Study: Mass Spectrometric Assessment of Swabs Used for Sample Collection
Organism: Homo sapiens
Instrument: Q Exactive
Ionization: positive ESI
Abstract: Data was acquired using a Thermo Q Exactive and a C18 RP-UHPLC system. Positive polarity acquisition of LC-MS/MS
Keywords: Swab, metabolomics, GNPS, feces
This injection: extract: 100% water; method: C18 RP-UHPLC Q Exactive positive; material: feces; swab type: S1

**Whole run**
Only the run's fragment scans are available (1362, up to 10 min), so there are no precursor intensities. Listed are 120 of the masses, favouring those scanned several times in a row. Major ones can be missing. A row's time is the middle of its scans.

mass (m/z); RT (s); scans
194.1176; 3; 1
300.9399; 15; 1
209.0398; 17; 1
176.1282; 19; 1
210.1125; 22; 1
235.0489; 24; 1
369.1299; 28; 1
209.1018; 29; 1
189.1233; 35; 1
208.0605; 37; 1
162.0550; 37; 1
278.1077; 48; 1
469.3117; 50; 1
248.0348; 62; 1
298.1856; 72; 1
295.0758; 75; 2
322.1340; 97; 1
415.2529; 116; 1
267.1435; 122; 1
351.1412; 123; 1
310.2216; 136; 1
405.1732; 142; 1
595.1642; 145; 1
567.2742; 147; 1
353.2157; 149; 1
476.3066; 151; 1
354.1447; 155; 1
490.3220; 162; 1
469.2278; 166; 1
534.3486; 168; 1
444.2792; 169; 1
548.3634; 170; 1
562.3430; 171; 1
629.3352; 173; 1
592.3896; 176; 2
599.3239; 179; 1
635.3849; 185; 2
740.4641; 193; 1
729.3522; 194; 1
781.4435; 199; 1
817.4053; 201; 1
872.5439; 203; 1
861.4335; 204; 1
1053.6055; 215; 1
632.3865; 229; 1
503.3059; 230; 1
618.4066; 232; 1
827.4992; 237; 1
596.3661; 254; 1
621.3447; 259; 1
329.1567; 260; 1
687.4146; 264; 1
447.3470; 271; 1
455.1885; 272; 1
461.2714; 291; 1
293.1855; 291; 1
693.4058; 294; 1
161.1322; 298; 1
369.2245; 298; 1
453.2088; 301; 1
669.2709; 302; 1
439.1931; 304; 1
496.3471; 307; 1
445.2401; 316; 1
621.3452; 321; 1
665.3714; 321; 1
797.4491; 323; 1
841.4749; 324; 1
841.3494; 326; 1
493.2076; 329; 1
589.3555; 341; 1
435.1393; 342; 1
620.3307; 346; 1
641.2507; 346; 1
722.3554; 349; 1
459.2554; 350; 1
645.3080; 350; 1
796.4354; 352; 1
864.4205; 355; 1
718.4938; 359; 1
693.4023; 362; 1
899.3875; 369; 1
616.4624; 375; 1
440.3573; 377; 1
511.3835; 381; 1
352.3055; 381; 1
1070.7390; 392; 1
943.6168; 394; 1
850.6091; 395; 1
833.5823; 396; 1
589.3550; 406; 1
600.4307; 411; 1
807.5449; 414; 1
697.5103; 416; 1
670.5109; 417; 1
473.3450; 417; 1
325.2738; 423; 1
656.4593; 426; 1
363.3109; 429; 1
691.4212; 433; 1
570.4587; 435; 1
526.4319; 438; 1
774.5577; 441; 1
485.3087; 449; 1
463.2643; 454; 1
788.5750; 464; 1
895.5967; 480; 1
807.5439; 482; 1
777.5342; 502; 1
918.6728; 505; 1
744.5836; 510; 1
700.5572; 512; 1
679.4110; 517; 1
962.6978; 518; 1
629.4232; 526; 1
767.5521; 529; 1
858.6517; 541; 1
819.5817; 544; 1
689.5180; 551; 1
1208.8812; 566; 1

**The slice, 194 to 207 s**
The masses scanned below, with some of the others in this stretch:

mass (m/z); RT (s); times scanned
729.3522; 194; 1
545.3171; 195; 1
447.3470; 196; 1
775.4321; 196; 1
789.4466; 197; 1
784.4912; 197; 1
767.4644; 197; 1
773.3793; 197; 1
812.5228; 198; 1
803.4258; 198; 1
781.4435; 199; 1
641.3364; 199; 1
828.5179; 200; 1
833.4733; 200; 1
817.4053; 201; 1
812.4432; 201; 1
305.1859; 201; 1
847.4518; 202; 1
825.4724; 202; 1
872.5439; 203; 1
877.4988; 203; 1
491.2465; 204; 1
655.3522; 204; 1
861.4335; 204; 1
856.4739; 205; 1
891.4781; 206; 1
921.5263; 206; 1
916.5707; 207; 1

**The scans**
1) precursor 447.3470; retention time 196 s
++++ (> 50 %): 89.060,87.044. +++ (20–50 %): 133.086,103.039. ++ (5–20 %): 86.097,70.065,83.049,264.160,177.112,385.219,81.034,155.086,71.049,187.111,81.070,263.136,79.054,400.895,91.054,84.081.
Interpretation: By mass alone: 155.086 C12H11+, 103.039 C4H7O3+, 91.054 C7H7+, 89.060 C4H9O2+, 87.044 C4H7O2+, 86.097 C5H12N+, 84.081 C5H10N+, 83.049 C5H7O+, 81.070 C6H9+, 81.034 C5H5O+, 79.054 C6H7+, 71.049 C4H7O+, 70.065 C4H8N+. Possible markers: 89.060 (polyethylene glycol unit). No formula scored well. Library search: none.

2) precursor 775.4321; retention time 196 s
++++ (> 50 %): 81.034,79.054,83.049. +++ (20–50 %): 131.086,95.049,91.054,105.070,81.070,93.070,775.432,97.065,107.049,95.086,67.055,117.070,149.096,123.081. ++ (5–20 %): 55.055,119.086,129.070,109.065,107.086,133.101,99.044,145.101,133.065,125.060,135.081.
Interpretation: By mass alone: 149.096 C10H13O+, 145.101 C11H13+, 135.081 C9H11O+, 131.086 C10H11+, 129.070 C10H9+, 125.060 C7H9O2+, 123.081 C8H11O+, 119.086 C9H11+, 117.070 C9H9+, 109.065 C7H9O+, 107.086 C8H11+, 107.049 C7H7O+, 105.070 C8H9+, 99.044 C5H7O2+, 97.065 C6H9O+, 95.086 C7H11+, 95.049 C6H7O+, 93.070 C7H9+, 91.054 C7H7+, 83.049 C5H7O+, 81.070 C6H9+, 81.034 C5H5O+, 79.054 C6H7+, 67.055 C5H7+, 55.055 C4H7+. Possible markers: 91.054 (benzyl or tropylium). No formula scored well. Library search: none.

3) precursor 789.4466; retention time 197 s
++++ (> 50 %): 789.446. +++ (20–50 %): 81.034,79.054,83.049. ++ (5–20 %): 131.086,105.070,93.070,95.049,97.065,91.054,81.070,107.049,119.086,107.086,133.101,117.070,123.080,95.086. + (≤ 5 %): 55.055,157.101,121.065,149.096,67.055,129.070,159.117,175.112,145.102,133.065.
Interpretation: [M+Na]+ of C34H70O18, probably HO-PEG17-OH, OCCOCCOCCOCCOCCOCCOCCOCCOCCOCCOCCOCCOCCOCCOCCOCCOCCO. Another ion of the same compound would help confirm this. Estimated probability 0.73.
Assigned peaks: 789.446 = C34H70NaO18+ precursor; 175.112 = C12H15O+; 159.117 = C12H15+; 157.101 = C12H13+; 149.096 = C10H13O+; 145.102 = C11H13+; 133.065 = C9H9O+; 131.086 = C10H11+; 129.070 = C10H9+; 123.080 = C8H11O+; 121.065 = C8H9O+; 119.086 = C9H11+; 117.070 = C9H9+; 107.086 = C8H11+; 107.049 = C7H7O+; 105.070 = C8H9+; 97.065 = C6H9O+; 95.086 = C7H11+; 95.049 = C6H7O+; 93.070 = C7H9+; 91.054 = C7H7+; 83.049 = C5H7O+; 81.070 = C6H9+; 81.034 = C5H5O+; 79.054 = C6H7+; 67.055 = C5H7+; 55.055 = C4H7+

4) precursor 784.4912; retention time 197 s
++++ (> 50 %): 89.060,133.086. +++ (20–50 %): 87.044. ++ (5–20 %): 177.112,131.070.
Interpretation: Appears at about the same time as scan 3, and together they fit one molecule, C34H70O18, as [M+Na]+ there and [M+NH4]+ here. [M+NH4]+ of C34H70O18, probably HO-PEG17-OH, OCCOCCOCCOCCOCCOCCOCCOCCOCCOCCOCCOCCOCCOCCOCCOCCOCCO. Estimated probability 0.87.
Possible structures for C34H70O18 [M+NH4]+ (probability): 0.87 HO-PEG17-OH, OCCOCCOCCOCCOCCOCCOCCOCCOCCOCCOCCOCCOCCOCCOCCOCCOCCO; 0.13 other
Assigned peaks: 131.070 = C6H11O3+; 89.060 = C4H9O2+ from *CCOCCO; 87.044 = C4H7O2+

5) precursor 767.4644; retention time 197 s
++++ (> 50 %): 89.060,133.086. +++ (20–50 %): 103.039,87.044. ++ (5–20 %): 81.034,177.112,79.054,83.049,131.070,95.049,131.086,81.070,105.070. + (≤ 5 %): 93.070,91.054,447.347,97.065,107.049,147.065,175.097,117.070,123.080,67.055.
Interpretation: Appears at about the same time as scan 3, and the two masses fit one molecule, C34H70O18, as [M+Na]+ there and [M+H]+ here. [M+H]+ of C34H70O18, probably HO-PEG17-OH, OCCOCCOCCOCCOCCOCCOCCOCCOCCOCCOCCOCCOCCOCCOCCOCCOCCO. A better scan would help confirm this. Estimated probability 0.73.
Possible structures for C34H70O18 [M+H]+ (probability): 0.73 HO-PEG17-OH, OCCOCCOCCOCCOCCOCCOCCOCCOCCOCCOCCOCCOCCOCCOCCOCCOCCO; 0.27 other
Assigned peaks: 131.086 = C10H11+; 131.070 = C6H11O3+; 107.049 = C7H7O+; 105.070 = C8H9+; 103.039 = C4H7O3+; 97.065 = C6H9O+; 95.049 = C6H7O+; 93.070 = C7H9+; 91.054 = C7H7+; 89.060 = C4H9O2+ from *CCOCCO; 87.044 = C4H7O2+; 83.049 = C5H7O+; 81.070 = C6H9+; 81.034 = C5H5O+; 79.054 = C6H7+

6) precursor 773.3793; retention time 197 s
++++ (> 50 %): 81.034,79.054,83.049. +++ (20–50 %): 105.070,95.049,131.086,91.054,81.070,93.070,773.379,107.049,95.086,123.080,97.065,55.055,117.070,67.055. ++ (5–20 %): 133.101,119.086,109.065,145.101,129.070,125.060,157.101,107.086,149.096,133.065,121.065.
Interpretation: By mass alone: 157.101 C12H13+, 149.096 C10H13O+, 145.101 C11H13+, 131.086 C10H11+, 129.070 C10H9+, 125.060 C7H9O2+, 123.080 C8H11O+, 121.065 C8H9O+, 119.086 C9H11+, 117.070 C9H9+, 109.065 C7H9O+, 107.086 C8H11+, 107.049 C7H7O+, 105.070 C8H9+, 97.065 C6H9O+, 95.086 C7H11+, 95.049 C6H7O+, 93.070 C7H9+, 91.054 C7H7+, 83.049 C5H7O+, 81.070 C6H9+, 81.034 C5H5O+, 79.054 C6H7+, 67.055 C5H7+, 55.055 C4H7+. Possible markers: 91.054 (benzyl or tropylium). No formula scored well. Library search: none.

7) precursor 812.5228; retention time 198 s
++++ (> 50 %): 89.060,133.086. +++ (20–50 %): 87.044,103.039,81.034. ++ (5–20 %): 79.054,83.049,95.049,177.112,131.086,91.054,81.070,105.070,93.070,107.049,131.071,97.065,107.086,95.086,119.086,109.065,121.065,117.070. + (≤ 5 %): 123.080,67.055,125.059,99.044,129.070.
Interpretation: By mass alone: 131.086 C10H11+, 131.071 C6H11O3+, 121.065 C8H9O+, 119.086 C9H11+, 117.070 C9H9+, 109.065 C7H9O+, 107.086 C8H11+, 107.049 C7H7O+, 105.070 C8H9+, 103.039 C4H7O3+, 97.065 C6H9O+, 95.086 C7H11+, 95.049 C6H7O+, 93.070 C7H9+, 91.054 C7H7+, 89.060 C4H9O2+, 87.044 C4H7O2+, 83.049 C5H7O+, 81.070 C6H9+, 81.034 C5H5O+, 79.054 C6H7+. Possible markers: 89.060 (polyethylene glycol unit). No formula scored well. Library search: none.

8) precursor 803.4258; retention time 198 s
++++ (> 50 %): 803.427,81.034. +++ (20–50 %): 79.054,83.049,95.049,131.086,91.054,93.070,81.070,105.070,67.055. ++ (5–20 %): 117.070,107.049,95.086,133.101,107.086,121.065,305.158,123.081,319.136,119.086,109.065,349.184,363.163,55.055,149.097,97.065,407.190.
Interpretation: By mass alone: 149.097 C10H13O+, 131.086 C10H11+, 123.081 C8H11O+, 121.065 C8H9O+, 119.086 C9H11+, 117.070 C9H9+, 109.065 C7H9O+, 107.086 C8H11+, 107.049 C7H7O+, 105.070 C8H9+, 97.065 C6H9O+, 95.086 C7H11+, 95.049 C6H7O+, 93.070 C7H9+, 91.054 C7H7+, 83.049 C5H7O+, 81.070 C6H9+, 81.034 C5H5O+, 79.054 C6H7+, 67.055 C5H7+, 55.055 C4H7+. Possible markers: 91.054 (benzyl or tropylium). No formula scored well. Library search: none.

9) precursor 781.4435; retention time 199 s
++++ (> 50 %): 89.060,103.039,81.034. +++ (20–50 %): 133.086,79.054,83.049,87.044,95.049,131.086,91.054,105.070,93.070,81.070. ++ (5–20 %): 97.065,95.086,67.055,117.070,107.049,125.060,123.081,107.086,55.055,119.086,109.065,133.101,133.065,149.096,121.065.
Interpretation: By mass alone: 149.096 C10H13O+, 131.086 C10H11+, 125.060 C7H9O2+, 123.081 C8H11O+, 121.065 C8H9O+, 119.086 C9H11+, 117.070 C9H9+, 109.065 C7H9O+, 107.086 C8H11+, 107.049 C7H7O+, 105.070 C8H9+, 103.039 C4H7O3+, 97.065 C6H9O+, 95.086 C7H11+, 95.049 C6H7O+, 93.070 C7H9+, 91.054 C7H7+, 89.060 C4H9O2+, 87.044 C4H7O2+, 83.049 C5H7O+, 81.070 C6H9+, 81.034 C5H5O+, 79.054 C6H7+, 67.055 C5H7+, 55.055 C4H7+. Possible markers: 91.054 (benzyl or tropylium), 89.060 (polyethylene glycol unit). No formula scored well. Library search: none.

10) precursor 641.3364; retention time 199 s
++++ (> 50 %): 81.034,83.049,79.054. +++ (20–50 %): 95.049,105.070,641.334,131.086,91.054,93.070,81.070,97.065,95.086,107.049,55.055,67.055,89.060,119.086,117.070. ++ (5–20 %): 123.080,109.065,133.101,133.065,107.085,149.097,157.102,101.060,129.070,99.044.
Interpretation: Ion C27H54NaO15+, likely [M+Na]+ of C27H54O15; structure open. Another ion of the same compound would help confirm this. Estimated probability 0.74.
Assigned peaks: 641.334 = C27H54NaO15+ precursor; 157.102 = C12H13+; 149.097 = C10H13O+; 133.065 = C9H9O+; 131.086 = C10H11+; 129.070 = C10H9+; 123.080 = C8H11O+; 119.086 = C9H11+; 117.070 = C9H9+; 109.065 = C7H9O+; 107.085 = C8H11+; 107.049 = C7H7O+; 105.070 = C8H9+; 101.060 = C5H9O2+; 99.044 = C5H7O2+; 97.065 = C6H9O+; 95.086 = C7H11+; 95.049 = C6H7O+; 93.070 = C7H9+; 91.054 = C7H7+; 89.060 = C4H9O2+; 83.049 = C5H7O+; 81.070 = C6H9+; 81.034 = C5H5O+; 79.054 = C6H7+; 67.055 = C5H7+; 55.055 = C4H7+

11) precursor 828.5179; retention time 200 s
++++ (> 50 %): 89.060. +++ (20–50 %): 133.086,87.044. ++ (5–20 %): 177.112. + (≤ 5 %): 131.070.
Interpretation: [M+NH4]+ of C36H74O19, probably OCCOCCOCCOCCOCCOCCOCCOCCOCCOCCOCCOCCOCCOCCOCCOCCOCCOCCO. Estimated probability 0.70.
Possible structures for C36H74O19 [M+NH4]+ (probability): 0.70 OCCOCCOCCOCCOCCOCCOCCOCCOCCOCCOCCOCCOCCOCCOCCOCCOCCOCCO; 0.30 other
Assigned peaks: 131.070 = C6H11O3+; 89.060 = C4H9O2+ from *CCOCCO; 87.044 = C4H7O2+

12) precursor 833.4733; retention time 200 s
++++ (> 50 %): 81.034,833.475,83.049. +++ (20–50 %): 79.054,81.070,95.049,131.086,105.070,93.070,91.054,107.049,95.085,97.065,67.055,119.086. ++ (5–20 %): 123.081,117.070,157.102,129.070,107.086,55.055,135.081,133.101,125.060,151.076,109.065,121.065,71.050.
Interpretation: Comes out with scan 11, and together they fit one molecule, C36H74O19, as [M+NH4]+ there and [M+Na]+ here. [M+Na]+ of C36H74O19; best candidate, uncertain: OCCOCCOCCOCCOCCOCCOCCOCCOCCOCCOCCOCCOCCOCCOCCOCCOCCOCCO. Another ion of the same compound would help confirm this. Estimated probability 0.59.
Assigned peaks: 833.475 = C36H74NaO19+ precursor; 157.102 = C12H13+; 151.076 = C9H11O2+; 135.081 = C9H11O+; 131.086 = C10H11+; 129.070 = C10H9+; 125.060 = C7H9O2+; 123.081 = C8H11O+; 121.065 = C8H9O+; 119.086 = C9H11+; 117.070 = C9H9+; 109.065 = C7H9O+; 107.086 = C8H11+; 107.049 = C7H7O+; 105.070 = C8H9+; 97.065 = C6H9O+; 95.085 = C7H11+; 95.049 = C6H7O+; 93.070 = C7H9+; 91.054 = C7H7+; 83.049 = C5H7O+; 81.070 = C6H9+; 81.034 = C5H5O+; 79.054 = C6H7+; 71.050 = C4H7O+; 67.055 = C5H7+; 55.055 = C4H7+

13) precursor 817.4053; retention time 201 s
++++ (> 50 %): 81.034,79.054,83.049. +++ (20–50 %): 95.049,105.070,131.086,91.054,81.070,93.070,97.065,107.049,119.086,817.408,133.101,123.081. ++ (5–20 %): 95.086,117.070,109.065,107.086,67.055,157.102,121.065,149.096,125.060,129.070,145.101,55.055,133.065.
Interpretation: By mass alone: 157.102 C12H13+, 149.096 C10H13O+, 145.101 C11H13+, 131.086 C10H11+, 129.070 C10H9+, 125.060 C7H9O2+, 123.081 C8H11O+, 121.065 C8H9O+, 119.086 C9H11+, 117.070 C9H9+, 109.065 C7H9O+, 107.086 C8H11+, 107.049 C7H7O+, 105.070 C8H9+, 97.065 C6H9O+, 95.086 C7H11+, 95.049 C6H7O+, 93.070 C7H9+, 91.054 C7H7+, 83.049 C5H7O+, 81.070 C6H9+, 81.034 C5H5O+, 79.054 C6H7+, 67.055 C5H7+, 55.055 C4H7+. Possible markers: 91.054 (benzyl or tropylium). No formula scored well. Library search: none. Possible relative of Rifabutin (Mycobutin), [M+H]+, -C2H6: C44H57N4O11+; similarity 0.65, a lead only.

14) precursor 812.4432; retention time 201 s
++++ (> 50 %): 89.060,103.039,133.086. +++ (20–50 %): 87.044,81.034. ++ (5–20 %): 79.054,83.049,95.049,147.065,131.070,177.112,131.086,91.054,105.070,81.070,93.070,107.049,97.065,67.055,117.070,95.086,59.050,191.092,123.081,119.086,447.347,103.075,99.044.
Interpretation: By mass alone: 131.086 C10H11+, 131.070 C6H11O3+, 123.081 C8H11O+, 119.086 C9H11+, 117.070 C9H9+, 107.049 C7H7O+, 105.070 C8H9+, 103.075 C5H11O2+, 103.039 C4H7O3+, 99.044 C5H7O2+, 97.065 C6H9O+, 95.086 C7H11+, 95.049 C6H7O+, 93.070 C7H9+, 91.054 C7H7+, 89.060 C4H9O2+, 87.044 C4H7O2+, 83.049 C5H7O+, 81.070 C6H9+, 81.034 C5H5O+, 79.054 C6H7+, 67.055 C5H7+, 59.050 C3H7O+. Possible markers: 89.060 (polyethylene glycol unit). No formula scored well. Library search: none.

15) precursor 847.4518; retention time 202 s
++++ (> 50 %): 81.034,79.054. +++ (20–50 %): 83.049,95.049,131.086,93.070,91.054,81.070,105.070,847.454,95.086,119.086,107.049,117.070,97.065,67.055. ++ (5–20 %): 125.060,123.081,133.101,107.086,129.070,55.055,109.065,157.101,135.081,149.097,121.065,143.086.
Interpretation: By mass alone: 157.101 C12H13+, 149.097 C10H13O+, 143.086 C11H11+, 135.081 C9H11O+, 131.086 C10H11+, 129.070 C10H9+, 125.060 C7H9O2+, 123.081 C8H11O+, 121.065 C8H9O+, 119.086 C9H11+, 117.070 C9H9+, 109.065 C7H9O+, 107.086 C8H11+, 107.049 C7H7O+, 105.070 C8H9+, 97.065 C6H9O+, 95.086 C7H11+, 95.049 C6H7O+, 93.070 C7H9+, 91.054 C7H7+, 83.049 C5H7O+, 81.070 C6H9+, 81.034 C5H5O+, 79.054 C6H7+, 67.055 C5H7+, 55.055 C4H7+. Possible markers: 91.054 (benzyl or tropylium). No formula scored well. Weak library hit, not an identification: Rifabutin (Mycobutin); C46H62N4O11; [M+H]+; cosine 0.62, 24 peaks.

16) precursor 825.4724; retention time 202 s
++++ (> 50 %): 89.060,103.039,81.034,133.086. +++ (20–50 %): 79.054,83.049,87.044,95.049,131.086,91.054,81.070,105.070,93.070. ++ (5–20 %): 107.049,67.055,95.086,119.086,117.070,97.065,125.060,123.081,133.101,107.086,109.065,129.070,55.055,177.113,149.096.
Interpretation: By mass alone: 149.096 C10H13O+, 131.086 C10H11+, 129.070 C10H9+, 125.060 C7H9O2+, 123.081 C8H11O+, 119.086 C9H11+, 117.070 C9H9+, 109.065 C7H9O+, 107.086 C8H11+, 107.049 C7H7O+, 105.070 C8H9+, 103.039 C4H7O3+, 97.065 C6H9O+, 95.086 C7H11+, 95.049 C6H7O+, 93.070 C7H9+, 91.054 C7H7+, 89.060 C4H9O2+, 87.044 C4H7O2+, 83.049 C5H7O+, 81.070 C6H9+, 81.034 C5H5O+, 79.054 C6H7+, 67.055 C5H7+, 55.055 C4H7+. Possible markers: 91.054 (benzyl or tropylium), 89.060 (polyethylene glycol unit). No formula scored well. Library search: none.

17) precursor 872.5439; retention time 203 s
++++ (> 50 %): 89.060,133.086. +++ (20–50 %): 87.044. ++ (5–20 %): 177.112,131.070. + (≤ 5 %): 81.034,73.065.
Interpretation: [M+NH4]+ of C38H78O20, probably OCCOCCOCCOCCOCCOCCOCCOCCOCCOCCOCCOCCOCCOCCOCCOCCOCCOCCOCCO. Estimated probability 0.72.
Possible structures for C38H78O20 [M+NH4]+ (probability): 0.72 OCCOCCOCCOCCOCCOCCOCCOCCOCCOCCOCCOCCOCCOCCOCCOCCOCCOCCOCCO; 0.28 other
Assigned peaks: 131.070 = C6H11O3+; 89.060 = C4H9O2+ from *CCOCCO; 87.044 = C4H7O2+; 81.034 = C5H5O+

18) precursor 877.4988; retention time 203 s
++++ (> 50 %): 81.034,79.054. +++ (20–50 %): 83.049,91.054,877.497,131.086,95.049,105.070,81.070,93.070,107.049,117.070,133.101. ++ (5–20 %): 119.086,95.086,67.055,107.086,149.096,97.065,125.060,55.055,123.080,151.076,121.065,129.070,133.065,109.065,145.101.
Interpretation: Comes out with scan 17, and together they fit one molecule, C38H78O20, as [M+NH4]+ there and [M+Na]+ here. [M+Na]+ of C38H78O20; best candidate, uncertain: OCCOCCOCCOCCOCCOCCOCCOCCOCCOCCOCCOCCOCCOCCOCCOCCOCCOCCOCCO. Estimated probability 0.68. Class: Organooxygen compounds. Another ion of the same compound would help confirm this.
Assigned peaks: 877.497 = C38H78NaO20+ precursor; 151.076 = C9H11O2+; 149.096 = C10H13O+; 145.101 = C11H13+; 133.065 = C9H9O+; 131.086 = C10H11+; 129.070 = C10H9+; 125.060 = C7H9O2+; 123.080 = C8H11O+; 121.065 = C8H9O+; 119.086 = C9H11+; 117.070 = C9H9+; 109.065 = C7H9O+; 107.086 = C8H11+; 107.049 = C7H7O+; 105.070 = C8H9+; 97.065 = C6H9O+; 95.086 = C7H11+; 95.049 = C6H7O+; 93.070 = C7H9+; 91.054 = C7H7+; 83.049 = C5H7O+; 81.070 = C6H9+; 81.034 = C5H5O+; 79.054 = C6H7+; 67.055 = C5H7+; 55.055 = C4H7+

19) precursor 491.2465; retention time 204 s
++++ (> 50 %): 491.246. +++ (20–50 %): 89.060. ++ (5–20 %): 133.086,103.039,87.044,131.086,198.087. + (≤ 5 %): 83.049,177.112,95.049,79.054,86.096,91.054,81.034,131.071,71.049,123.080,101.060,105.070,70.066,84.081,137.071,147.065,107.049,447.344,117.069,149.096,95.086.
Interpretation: Tentative composition C21H40NaO11+. Another ion of the same compound would help confirm this. Estimated probability 0.61.
Assigned peaks: 491.246 = C21H40NaO11+ precursor; 149.096 = C10H13O+; 147.065 = C6H11O4+; 131.086 = C10H11+; 131.071 = C6H11O3+; 123.080 = C8H11O+; 117.069 = C9H9+; 107.049 = C7H7O+; 105.070 = C8H9+; 103.039 = C4H7O3+; 101.060 = C5H9O2+; 95.086 = C7H11+; 95.049 = C6H7O+; 91.054 = C7H7+; 89.060 = C4H9O2+; 87.044 = C4H7O2+; 83.049 = C5H7O+; 81.034 = C5H5O+; 79.054 = C6H7+; 71.049 = C4H7O+

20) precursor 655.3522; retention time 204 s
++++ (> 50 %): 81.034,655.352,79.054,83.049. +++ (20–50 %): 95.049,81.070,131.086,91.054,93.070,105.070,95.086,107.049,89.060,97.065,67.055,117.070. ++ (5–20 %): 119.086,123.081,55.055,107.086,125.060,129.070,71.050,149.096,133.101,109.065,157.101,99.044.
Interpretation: Formula candidates: C30H55O15+ 0.75. The first would be C30H54O15 as [M+H]+. If C30H55O15+: assigned product ions: 157.101 C12H13+, 149.096 C10H13O+, 131.086 C10H11+, 129.070 C10H9+, 125.060 C7H9O2+, 123.081 C8H11O+, 119.086 C9H11+, 117.070 C9H9+, 109.065 C7H9O+, 107.086 C8H11+, 107.049 C7H7O+, 105.070 C8H9+, 99.044 C5H7O2+, 97.065 C6H9O+, 95.086 C7H11+, 95.049 C6H7O+, 93.070 C7H9+, 91.054 C7H7+, 89.060 C4H9O2+, 83.049 C5H7O+, 81.070 C6H9+, 81.034 C5H5O+, 79.054 C6H7+, 71.050 C4H7O+, 67.055 C5H7+, 55.055 C4H7+. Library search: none.

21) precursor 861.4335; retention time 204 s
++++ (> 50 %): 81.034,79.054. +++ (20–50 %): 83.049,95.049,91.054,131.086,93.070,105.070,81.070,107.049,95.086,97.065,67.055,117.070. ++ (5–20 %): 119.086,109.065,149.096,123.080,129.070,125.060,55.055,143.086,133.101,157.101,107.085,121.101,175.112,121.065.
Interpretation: By mass alone: 157.101 C12H13+, 149.096 C10H13O+, 143.086 C11H11+, 131.086 C10H11+, 129.070 C10H9+, 125.060 C7H9O2+, 123.080 C8H11O+, 121.101 C9H13+, 121.065 C8H9O+, 119.086 C9H11+, 117.070 C9H9+, 109.065 C7H9O+, 107.085 C8H11+, 107.049 C7H7O+, 105.070 C8H9+, 97.065 C6H9O+, 95.086 C7H11+, 95.049 C6H7O+, 93.070 C7H9+, 91.054 C7H7+, 83.049 C5H7O+, 81.070 C6H9+, 81.034 C5H5O+, 79.054 C6H7+, 67.055 C5H7+, 55.055 C4H7+. Possible markers: 91.054 (benzyl or tropylium). No formula scored well. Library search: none.

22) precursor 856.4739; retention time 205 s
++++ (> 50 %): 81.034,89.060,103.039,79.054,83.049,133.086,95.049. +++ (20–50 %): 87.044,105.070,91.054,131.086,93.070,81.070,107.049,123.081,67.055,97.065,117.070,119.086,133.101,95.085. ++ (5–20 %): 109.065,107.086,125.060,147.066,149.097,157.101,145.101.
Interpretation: By mass alone: 157.101 C12H13+, 149.097 C10H13O+, 147.066 C6H11O4+, 145.101 C11H13+, 131.086 C10H11+, 125.060 C7H9O2+, 123.081 C8H11O+, 119.086 C9H11+, 117.070 C9H9+, 109.065 C7H9O+, 107.086 C8H11+, 107.049 C7H7O+, 105.070 C8H9+, 103.039 C4H7O3+, 97.065 C6H9O+, 95.085 C7H11+, 95.049 C6H7O+, 93.070 C7H9+, 91.054 C7H7+, 89.060 C4H9O2+, 87.044 C4H7O2+, 83.049 C5H7O+, 81.070 C6H9+, 81.034 C5H5O+, 79.054 C6H7+, 67.055 C5H7+. Possible markers: 91.054 (benzyl or tropylium), 89.060 (polyethylene glycol unit). No formula scored well. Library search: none.

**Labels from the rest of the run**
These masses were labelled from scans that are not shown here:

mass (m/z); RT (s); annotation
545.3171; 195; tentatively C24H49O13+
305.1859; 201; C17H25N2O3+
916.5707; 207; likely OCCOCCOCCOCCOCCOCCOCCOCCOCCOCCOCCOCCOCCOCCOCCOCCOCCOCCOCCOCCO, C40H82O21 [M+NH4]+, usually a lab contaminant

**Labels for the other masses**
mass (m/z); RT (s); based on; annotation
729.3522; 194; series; likely an ethoxylated polymer, in a series with steps of C2H4O
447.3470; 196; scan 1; unknown
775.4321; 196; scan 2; unknown
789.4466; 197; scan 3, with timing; probably [M+Na]+ of the molecule that gives 767.4644 (likely HO-PEG17-OH), usually a lab contaminant
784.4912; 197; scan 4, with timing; probably [M+NH4]+ of the molecule that gives 767.4644 (likely HO-PEG17-OH), usually a lab contaminant
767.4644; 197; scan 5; likely HO-PEG17-OH, C34H70O18 [M+H]+, usually a lab contaminant
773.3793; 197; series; likely an ethoxylated polymer, in a series with steps of C2H4O
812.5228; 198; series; likely an ethoxylated polymer, in a series with steps of C2H4O
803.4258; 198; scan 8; unknown
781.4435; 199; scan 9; unknown
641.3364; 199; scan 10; probably C27H54O15 [M+Na]+
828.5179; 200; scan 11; likely OCCOCCOCCOCCOCCOCCOCCOCCOCCOCCOCCOCCOCCOCCOCCOCCOCCOCCO, C36H74O19 [M+NH4]+, usually a lab contaminant
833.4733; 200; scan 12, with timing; probably [M+Na]+ of the molecule that gives 828.5179 (C36H74O19), usually a lab contaminant
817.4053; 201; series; likely an ethoxylated polymer, in a series with steps of C2H4O
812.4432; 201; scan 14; unknown
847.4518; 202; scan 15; unknown
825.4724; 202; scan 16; unknown
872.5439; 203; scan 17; likely OCCOCCOCCOCCOCCOCCOCCOCCOCCOCCOCCOCCOCCOCCOCCOCCOCCOCCOCCO, C38H78O20 [M+NH4]+, usually a lab contaminant
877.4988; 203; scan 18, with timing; probably [M+Na]+ of the molecule that gives 872.5439 (C38H78O20), usually a lab contaminant
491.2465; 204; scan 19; tentatively C21H40NaO11+
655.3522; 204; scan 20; unknown
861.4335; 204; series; likely an ethoxylated polymer, in a series with steps of C2H4O
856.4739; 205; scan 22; unknown
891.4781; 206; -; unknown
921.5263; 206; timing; probably [M+Na]+ of the molecule that gives 916.5707 (C40H82O21), usually a lab contaminant

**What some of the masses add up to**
- At 197 s, 3 masses probably come from one molecule, likely HO-PEG17-OH (C34H70O18), usually a lab contaminant: 767.4644 [M+H]+, 789.4466 [M+Na]+ and 784.4912 [M+NH4]+.
- At 200 s, 2 masses probably come from one molecule, likely OCCOCCOCCOCCOCCOCCOCCOCCOCCOCCOCCOCCOCCOCCOCCOCCOCCOCCO (C36H74O19), usually a lab contaminant: 828.5179 [M+NH4]+ and 833.4733 [M+Na]+.
- At 203 s, 2 masses probably come from one molecule, likely OCCOCCOCCOCCOCCOCCOCCOCCOCCOCCOCCOCCOCCOCCOCCOCCOCCOCCOCCO (C38H78O20), usually a lab contaminant: 872.5439 [M+NH4]+ and 877.4988 [M+Na]+.
- At 207 s, 2 masses probably come from one molecule, likely OCCOCCOCCOCCOCCOCCOCCOCCOCCOCCOCCOCCOCCOCCOCCOCCOCCOCCOCCOCCO (C40H82O21), usually a lab contaminant: 916.5707 [M+NH4]+ and 921.5263 [M+Na]+.